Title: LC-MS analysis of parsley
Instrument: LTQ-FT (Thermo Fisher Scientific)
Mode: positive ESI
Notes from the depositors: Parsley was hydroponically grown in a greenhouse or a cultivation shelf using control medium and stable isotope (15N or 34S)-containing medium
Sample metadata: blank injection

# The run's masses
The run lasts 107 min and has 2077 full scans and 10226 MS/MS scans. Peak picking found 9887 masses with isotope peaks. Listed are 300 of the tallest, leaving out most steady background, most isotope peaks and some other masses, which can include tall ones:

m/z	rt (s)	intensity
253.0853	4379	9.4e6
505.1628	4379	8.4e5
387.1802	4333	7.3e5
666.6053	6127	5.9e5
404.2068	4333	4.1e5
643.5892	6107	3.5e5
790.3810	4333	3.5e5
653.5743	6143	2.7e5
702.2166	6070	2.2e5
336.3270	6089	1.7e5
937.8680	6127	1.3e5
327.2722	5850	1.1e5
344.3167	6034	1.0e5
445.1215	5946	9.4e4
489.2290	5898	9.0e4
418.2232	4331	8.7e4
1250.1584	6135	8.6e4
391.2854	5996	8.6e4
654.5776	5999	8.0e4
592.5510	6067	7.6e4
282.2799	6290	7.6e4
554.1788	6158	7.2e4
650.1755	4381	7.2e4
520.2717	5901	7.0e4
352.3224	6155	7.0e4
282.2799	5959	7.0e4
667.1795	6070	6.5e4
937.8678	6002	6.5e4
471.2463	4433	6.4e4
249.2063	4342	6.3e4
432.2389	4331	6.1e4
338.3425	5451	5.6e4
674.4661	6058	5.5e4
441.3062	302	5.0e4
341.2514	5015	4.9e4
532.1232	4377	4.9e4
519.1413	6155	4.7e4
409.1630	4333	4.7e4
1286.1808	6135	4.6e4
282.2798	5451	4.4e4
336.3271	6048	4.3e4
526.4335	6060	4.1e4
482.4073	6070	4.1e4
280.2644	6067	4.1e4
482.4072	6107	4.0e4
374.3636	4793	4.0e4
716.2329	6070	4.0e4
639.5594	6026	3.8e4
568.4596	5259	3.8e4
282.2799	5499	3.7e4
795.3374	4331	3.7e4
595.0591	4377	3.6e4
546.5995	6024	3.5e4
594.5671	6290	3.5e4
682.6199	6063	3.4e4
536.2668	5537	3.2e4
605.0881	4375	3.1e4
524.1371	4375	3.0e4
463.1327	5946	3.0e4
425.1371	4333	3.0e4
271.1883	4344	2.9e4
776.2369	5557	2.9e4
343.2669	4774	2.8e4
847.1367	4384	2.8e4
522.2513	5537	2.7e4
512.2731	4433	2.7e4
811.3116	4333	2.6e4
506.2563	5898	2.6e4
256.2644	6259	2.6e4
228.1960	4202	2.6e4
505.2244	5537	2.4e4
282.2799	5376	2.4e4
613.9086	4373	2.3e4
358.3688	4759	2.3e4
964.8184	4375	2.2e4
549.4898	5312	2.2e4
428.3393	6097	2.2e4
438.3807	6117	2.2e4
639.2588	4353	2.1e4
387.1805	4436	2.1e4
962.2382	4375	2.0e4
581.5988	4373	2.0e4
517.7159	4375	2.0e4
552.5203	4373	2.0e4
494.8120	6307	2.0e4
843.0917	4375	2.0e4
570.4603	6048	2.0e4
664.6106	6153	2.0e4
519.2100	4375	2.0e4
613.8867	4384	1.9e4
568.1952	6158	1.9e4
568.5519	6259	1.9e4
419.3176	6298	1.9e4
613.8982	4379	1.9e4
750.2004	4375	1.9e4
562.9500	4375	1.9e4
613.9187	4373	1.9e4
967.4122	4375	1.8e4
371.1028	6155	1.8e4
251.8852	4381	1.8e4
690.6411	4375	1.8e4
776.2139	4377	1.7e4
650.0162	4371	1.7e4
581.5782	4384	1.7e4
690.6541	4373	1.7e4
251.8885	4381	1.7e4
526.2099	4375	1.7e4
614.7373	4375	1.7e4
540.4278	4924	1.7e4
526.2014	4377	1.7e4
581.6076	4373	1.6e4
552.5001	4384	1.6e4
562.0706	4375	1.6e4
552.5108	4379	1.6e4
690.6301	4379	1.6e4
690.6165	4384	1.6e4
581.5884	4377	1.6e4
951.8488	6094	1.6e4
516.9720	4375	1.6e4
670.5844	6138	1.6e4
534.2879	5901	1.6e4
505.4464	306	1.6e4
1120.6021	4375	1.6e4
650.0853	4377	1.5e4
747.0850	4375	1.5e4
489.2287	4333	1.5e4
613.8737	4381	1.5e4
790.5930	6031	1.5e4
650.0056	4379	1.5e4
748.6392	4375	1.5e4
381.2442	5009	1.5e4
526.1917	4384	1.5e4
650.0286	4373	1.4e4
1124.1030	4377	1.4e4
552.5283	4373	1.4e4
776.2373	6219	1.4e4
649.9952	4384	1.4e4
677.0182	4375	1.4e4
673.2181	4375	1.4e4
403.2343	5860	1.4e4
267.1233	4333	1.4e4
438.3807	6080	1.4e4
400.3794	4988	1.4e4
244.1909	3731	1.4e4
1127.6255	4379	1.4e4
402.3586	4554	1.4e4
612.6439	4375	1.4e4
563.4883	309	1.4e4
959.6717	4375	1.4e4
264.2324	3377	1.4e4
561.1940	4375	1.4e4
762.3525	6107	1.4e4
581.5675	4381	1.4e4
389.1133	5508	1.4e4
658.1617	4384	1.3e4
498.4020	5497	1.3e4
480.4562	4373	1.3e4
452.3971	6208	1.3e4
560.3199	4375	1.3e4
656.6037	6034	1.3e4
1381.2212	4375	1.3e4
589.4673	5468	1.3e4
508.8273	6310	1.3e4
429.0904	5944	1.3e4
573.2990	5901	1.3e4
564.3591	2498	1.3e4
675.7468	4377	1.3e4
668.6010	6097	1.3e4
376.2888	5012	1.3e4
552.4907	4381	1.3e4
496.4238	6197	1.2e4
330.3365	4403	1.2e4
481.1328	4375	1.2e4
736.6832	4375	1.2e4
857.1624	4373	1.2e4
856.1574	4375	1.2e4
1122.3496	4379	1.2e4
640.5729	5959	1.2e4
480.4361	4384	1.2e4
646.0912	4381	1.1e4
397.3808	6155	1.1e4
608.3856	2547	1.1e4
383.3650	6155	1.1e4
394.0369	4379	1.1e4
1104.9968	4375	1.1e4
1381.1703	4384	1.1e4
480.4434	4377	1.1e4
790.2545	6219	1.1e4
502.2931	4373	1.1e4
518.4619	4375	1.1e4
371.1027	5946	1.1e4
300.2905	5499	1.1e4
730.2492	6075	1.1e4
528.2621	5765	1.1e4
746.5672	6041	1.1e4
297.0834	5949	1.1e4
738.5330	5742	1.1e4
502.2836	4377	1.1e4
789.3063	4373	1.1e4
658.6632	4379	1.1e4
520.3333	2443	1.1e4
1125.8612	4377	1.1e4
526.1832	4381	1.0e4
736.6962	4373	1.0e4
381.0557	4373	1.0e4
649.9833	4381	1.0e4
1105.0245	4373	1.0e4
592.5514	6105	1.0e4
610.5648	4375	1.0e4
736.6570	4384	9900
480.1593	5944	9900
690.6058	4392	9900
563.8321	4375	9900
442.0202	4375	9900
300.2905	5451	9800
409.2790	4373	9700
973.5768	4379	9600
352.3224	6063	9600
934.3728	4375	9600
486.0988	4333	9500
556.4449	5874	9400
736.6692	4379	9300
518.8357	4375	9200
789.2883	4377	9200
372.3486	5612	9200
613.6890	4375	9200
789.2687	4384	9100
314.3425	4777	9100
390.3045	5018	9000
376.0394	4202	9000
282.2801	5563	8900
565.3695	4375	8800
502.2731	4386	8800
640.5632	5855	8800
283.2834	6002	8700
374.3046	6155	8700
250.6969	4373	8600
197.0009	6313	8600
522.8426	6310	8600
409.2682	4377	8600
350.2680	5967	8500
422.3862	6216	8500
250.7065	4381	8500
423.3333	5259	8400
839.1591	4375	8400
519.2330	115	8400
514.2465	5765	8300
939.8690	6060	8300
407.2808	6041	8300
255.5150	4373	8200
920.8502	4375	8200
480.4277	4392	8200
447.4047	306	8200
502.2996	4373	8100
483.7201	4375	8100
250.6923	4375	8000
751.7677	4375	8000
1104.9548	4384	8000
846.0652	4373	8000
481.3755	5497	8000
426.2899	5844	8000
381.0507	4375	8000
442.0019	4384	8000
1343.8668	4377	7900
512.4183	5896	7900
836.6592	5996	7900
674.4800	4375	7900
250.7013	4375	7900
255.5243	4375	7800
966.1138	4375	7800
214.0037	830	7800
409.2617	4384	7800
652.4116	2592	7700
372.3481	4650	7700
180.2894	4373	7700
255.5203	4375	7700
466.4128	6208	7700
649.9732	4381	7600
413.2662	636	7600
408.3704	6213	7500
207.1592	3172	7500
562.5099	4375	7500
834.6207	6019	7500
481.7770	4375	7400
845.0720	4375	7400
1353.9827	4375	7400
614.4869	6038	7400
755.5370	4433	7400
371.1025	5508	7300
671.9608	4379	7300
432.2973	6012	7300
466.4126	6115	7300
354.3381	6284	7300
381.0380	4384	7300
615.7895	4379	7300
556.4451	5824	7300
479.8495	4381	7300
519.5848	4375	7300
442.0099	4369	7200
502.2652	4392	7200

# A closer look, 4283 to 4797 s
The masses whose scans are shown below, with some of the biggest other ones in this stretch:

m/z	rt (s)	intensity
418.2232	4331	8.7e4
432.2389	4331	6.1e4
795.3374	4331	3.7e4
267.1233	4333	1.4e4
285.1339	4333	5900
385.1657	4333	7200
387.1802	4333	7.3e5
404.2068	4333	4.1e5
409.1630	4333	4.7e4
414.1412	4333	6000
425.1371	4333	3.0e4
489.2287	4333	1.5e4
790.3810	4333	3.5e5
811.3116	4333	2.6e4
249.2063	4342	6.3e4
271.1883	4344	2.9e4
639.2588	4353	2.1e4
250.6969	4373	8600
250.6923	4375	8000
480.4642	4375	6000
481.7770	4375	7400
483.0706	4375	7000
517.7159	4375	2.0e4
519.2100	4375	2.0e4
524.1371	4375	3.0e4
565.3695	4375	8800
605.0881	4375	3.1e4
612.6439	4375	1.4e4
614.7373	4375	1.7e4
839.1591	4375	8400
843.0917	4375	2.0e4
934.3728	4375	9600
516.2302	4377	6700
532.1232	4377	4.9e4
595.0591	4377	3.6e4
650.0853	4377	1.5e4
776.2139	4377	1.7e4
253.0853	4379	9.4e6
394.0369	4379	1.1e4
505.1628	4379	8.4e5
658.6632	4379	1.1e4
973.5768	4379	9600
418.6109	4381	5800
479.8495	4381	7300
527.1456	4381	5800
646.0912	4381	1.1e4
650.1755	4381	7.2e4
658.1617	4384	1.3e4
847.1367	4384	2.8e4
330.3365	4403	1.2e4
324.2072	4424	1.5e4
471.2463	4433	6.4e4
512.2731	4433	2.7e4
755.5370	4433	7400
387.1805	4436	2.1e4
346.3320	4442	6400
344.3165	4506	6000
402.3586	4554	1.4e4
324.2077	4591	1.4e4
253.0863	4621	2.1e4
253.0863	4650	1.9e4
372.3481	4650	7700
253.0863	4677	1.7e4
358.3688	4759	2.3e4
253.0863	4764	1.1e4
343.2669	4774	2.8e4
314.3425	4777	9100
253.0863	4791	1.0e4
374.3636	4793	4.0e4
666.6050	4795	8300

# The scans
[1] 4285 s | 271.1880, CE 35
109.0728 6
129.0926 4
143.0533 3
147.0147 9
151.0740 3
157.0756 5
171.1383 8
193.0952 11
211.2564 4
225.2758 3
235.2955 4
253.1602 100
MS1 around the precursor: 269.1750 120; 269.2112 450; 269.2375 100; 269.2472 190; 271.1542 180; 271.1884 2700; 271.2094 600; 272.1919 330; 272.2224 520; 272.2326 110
Unassigned.

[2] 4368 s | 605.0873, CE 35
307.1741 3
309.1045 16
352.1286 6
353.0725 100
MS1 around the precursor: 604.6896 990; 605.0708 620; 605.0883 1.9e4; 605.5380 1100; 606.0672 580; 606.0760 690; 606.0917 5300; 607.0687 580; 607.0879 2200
Ranked ion formulas (unconfirmed): C21H27NaO17P+ 0.46.

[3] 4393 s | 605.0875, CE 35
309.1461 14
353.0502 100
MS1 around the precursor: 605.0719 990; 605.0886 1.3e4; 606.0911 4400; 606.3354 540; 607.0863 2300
Ranked ion formulas (unconfirmed): C16H31O20P2+ 0.65. Top candidate: [M+H]+ of C16H30O20P2. Assuming C16H31O20P2+: fragments: 353.0502 C15H13O10+, 309.1461 C13H26O6P+.

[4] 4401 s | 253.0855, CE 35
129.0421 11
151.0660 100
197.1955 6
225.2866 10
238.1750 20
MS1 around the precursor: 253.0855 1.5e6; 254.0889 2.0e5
Ranked ion formulas (unconfirmed): C8H17N2O5S+ 0.10.

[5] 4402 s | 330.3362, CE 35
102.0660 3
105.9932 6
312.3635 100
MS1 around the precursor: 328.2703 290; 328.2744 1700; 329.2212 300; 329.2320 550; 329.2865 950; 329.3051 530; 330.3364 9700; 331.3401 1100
Tentative composition C20H44NO2+. Some main peaks are unassigned, so the spectrum may be mixed.

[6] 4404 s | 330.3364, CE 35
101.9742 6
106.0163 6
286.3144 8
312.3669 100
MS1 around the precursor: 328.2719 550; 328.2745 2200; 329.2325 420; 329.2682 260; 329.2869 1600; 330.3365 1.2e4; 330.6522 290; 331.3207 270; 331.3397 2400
Tentative composition C20H44NO2+. Some main peaks are unassigned, so the spectrum may be mixed.

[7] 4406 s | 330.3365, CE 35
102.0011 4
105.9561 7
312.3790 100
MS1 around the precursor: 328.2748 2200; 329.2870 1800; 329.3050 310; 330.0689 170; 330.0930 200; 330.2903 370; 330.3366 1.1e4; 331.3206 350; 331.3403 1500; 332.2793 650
Tentative composition C20H44NO2+. Some main peaks are unassigned, so the spectrum may be mixed.

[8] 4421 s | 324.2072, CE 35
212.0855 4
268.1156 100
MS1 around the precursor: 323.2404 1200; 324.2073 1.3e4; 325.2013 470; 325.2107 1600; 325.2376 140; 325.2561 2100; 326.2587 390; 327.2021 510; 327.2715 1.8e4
Tentative composition C20H26N3O+. This scan alone may not settle the call. Some main peaks are unassigned, so the spectrum may be mixed.

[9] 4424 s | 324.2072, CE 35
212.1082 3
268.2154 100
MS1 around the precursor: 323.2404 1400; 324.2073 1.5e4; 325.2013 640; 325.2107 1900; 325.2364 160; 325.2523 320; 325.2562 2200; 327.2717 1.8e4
Tentative composition C20H26N3O+. This scan alone may not settle the call. Some main peaks are unassigned, so the spectrum may be mixed.

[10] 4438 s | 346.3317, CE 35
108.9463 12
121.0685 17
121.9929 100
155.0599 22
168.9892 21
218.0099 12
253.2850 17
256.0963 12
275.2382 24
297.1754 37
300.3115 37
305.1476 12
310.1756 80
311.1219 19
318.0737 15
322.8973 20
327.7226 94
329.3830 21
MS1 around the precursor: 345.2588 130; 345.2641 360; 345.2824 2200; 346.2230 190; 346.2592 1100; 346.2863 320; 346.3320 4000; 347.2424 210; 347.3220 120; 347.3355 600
Tentative composition C20H44NO3+. Some main peaks are unassigned, so the spectrum may be mixed.

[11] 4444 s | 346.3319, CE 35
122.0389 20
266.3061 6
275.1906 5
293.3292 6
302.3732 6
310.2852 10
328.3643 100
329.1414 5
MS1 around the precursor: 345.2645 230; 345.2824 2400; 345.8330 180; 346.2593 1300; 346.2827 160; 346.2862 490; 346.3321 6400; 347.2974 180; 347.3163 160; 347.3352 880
Tentative composition C20H44NO3+. Some main peaks are unassigned, so the spectrum may be mixed.

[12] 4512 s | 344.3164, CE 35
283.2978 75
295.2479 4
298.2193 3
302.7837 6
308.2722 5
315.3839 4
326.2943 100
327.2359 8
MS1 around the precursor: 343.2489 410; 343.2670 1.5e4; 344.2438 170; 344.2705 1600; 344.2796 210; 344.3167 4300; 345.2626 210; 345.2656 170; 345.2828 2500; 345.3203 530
Tentative composition C20H42NO3+. Some main peaks are unassigned, so the spectrum may be mixed.

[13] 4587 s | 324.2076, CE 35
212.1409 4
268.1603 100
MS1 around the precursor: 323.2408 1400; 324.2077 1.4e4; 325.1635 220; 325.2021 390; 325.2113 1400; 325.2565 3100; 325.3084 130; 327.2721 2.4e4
Tentative composition C20H26N3O+. This scan alone may not settle the call. Some main peaks are unassigned, so the spectrum may be mixed.

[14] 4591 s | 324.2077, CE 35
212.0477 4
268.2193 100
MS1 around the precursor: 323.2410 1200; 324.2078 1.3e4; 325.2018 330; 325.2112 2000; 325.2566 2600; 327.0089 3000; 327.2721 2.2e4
Tentative composition C20H26N3O+. This scan alone may not settle the call. Some main peaks are unassigned, so the spectrum may be mixed.

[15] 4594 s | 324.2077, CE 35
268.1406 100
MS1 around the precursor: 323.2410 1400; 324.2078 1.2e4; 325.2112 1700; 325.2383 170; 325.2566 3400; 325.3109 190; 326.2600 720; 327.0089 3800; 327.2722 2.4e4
Tentative composition C20H26N3O+. This scan alone may not settle the call. Some main peaks are unassigned, so the spectrum may be mixed.

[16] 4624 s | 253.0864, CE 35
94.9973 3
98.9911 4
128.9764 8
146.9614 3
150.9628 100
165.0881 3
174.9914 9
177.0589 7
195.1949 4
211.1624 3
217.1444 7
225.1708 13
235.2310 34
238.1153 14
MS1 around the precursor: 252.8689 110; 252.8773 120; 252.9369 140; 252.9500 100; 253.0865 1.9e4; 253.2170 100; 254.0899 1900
Tentative composition C16H13O3+. This scan alone may not settle the call. Some main peaks are unassigned, so the spectrum may be mixed.

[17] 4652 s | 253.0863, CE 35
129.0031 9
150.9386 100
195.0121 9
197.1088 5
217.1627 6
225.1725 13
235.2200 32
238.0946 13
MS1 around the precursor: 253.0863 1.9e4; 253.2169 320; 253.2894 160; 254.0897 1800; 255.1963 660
Tentative composition C16H13O3+. This scan alone may not settle the call. Some main peaks are unassigned, so the spectrum may be mixed.

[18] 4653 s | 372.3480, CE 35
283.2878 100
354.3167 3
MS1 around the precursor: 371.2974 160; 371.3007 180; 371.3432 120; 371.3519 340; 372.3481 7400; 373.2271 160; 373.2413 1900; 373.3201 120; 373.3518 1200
Ranked ion formulas (unconfirmed): C22H46NO3+ 0.44.

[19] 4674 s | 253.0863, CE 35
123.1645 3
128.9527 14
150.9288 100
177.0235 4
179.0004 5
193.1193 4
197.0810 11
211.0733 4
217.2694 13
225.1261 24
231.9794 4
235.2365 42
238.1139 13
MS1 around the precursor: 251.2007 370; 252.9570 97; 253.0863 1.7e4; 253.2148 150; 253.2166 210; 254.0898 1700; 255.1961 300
Tentative composition C16H13O3+. This scan alone may not settle the call. Some main peaks are unassigned, so the spectrum may be mixed.

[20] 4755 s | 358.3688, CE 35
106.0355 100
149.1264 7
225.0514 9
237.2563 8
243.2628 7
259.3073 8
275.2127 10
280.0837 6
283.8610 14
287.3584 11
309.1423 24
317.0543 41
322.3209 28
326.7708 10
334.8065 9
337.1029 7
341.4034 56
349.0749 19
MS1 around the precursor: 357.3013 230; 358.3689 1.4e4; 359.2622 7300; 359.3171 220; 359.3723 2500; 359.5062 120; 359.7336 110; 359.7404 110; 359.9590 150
Tentative composition C22H48NO2+. This scan alone may not settle the call. Some main peaks are unassigned, so the spectrum may be mixed.

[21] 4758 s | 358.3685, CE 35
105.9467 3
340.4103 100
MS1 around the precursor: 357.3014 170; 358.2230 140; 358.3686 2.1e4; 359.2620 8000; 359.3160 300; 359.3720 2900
Ion formula C22H48NO2+; adduct and structure open. This scan alone may not settle the call. Some main peaks are unassigned, so the spectrum may be mixed.

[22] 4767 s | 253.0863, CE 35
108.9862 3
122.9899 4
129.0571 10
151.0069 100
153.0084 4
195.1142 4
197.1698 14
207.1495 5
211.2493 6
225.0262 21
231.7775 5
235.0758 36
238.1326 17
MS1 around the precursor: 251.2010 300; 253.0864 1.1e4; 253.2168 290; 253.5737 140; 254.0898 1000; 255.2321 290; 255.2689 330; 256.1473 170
Losses from the precursor: H2O to 235.0758.

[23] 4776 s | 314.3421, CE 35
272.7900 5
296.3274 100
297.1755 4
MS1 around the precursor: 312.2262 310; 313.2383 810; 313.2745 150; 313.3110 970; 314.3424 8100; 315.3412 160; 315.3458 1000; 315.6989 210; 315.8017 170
Tentative composition C20H44NO+. This scan alone may not settle the call.

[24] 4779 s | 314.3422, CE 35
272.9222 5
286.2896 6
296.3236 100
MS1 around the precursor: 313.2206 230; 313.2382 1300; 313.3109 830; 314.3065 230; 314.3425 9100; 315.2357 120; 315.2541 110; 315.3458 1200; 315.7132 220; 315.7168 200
Tentative composition C20H44NO+. This scan alone may not settle the call. Some main peaks are unassigned, so the spectrum may be mixed.

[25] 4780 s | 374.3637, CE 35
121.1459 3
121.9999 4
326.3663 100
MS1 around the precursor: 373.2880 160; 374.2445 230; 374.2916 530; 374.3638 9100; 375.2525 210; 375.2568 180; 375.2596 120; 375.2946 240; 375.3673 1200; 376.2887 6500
Tentative composition C22H48NO3+. This scan alone may not settle the call. Some main peaks are unassigned, so the spectrum may be mixed.

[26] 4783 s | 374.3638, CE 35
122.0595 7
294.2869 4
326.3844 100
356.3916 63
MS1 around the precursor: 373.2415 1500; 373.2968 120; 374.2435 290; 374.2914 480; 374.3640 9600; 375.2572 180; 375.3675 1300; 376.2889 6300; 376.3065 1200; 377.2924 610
Tentative composition C22H48NO3+. This scan alone may not settle the call. Some main peaks are unassigned, so the spectrum may be mixed.

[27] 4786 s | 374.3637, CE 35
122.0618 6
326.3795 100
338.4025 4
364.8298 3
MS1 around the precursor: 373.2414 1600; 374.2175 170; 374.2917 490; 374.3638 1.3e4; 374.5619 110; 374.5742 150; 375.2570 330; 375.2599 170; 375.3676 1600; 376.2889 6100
Tentative composition C22H48NO3+. This scan alone may not settle the call.

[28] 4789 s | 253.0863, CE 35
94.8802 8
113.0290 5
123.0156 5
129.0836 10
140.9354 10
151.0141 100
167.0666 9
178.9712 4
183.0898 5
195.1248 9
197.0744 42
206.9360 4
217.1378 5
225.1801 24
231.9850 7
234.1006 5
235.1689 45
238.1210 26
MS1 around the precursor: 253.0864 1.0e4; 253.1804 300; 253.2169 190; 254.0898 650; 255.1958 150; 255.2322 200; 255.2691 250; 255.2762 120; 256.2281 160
Tentative composition C16H13O3+. This scan alone may not settle the call. Some main peaks are unassigned, so the spectrum may be mixed.

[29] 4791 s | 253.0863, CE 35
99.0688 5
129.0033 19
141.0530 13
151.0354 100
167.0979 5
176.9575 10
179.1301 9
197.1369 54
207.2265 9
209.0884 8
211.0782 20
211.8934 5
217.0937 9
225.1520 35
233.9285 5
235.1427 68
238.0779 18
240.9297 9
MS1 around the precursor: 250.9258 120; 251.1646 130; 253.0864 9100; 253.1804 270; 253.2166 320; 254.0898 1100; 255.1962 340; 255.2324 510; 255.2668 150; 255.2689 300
Tentative composition C16H13O3+. This scan alone may not settle the call. Some main peaks are unassigned, so the spectrum may be mixed.

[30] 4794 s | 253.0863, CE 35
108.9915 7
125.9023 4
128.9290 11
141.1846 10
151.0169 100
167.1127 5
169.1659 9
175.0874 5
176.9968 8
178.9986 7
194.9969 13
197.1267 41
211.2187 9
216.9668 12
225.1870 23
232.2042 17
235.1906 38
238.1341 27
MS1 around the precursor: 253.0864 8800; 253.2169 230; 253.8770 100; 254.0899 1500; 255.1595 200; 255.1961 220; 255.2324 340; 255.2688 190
Tentative composition C16H13O3+. This scan alone may not settle the call. Some main peaks are unassigned, so the spectrum may be mixed.

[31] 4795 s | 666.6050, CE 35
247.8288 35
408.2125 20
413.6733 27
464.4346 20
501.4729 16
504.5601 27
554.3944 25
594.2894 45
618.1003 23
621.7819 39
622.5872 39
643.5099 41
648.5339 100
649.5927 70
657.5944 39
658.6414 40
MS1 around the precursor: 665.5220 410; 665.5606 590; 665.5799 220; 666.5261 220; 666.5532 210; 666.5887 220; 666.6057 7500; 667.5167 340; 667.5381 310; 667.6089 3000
Reads as inorganic or metal-containing ion. (p = 0.65)

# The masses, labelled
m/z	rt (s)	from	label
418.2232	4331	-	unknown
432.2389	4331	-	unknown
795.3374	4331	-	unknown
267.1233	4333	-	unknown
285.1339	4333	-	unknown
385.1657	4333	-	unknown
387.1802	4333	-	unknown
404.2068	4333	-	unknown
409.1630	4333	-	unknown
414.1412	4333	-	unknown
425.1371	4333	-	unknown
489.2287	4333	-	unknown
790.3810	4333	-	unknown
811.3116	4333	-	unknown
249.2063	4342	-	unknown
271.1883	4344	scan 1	unknown
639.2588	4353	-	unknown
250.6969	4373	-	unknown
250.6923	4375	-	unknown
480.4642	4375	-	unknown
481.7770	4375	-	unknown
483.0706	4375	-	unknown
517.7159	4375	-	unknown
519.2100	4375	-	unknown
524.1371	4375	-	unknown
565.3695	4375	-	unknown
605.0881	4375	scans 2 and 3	unknown
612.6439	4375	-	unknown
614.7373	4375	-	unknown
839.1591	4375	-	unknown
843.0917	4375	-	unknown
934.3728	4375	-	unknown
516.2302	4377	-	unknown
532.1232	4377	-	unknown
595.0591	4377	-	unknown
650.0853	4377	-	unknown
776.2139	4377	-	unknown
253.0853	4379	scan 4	unknown
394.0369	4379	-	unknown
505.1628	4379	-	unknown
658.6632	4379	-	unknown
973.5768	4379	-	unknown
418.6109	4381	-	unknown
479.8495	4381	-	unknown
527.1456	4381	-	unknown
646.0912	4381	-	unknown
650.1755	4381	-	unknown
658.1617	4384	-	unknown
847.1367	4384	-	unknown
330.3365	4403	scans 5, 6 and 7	tentatively C20H44NO2+ (the spectrum may be mixed)
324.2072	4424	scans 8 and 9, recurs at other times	tentatively C20H26N3O+ (the spectrum may be mixed) (perhaps background, or a peak's tail)
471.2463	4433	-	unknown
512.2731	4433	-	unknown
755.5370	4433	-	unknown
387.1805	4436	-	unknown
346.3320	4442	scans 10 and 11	tentatively C20H44NO3+ (the spectrum may be mixed)
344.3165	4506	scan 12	tentatively C20H42NO3+ (the spectrum may be mixed)
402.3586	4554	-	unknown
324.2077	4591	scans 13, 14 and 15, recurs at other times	tentatively C20H26N3O+ (the spectrum may be mixed) (perhaps background, or a peak's tail)
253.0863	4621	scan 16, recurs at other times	tentatively C16H13O3+ (the spectrum may be mixed) (perhaps background, or a peak's tail)
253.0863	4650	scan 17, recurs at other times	tentatively C16H13O3+ (the spectrum may be mixed) (perhaps background, or a peak's tail)
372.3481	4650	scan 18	unknown
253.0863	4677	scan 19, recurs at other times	tentatively C16H13O3+ (the spectrum may be mixed) (perhaps background, or a peak's tail)
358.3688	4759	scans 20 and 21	tentatively C22H48NO2+ (the spectrum may be mixed)
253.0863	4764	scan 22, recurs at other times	unknown (perhaps background, or a peak's tail)
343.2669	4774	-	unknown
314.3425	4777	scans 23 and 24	tentatively C20H44NO+
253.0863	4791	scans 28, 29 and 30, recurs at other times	tentatively C16H13O3+ (the spectrum may be mixed) (perhaps background, or a peak's tail)
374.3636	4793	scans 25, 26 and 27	tentatively C22H48NO3+ (the spectrum may be mixed)
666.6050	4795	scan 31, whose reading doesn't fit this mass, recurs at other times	unknown (perhaps background, or a peak's tail)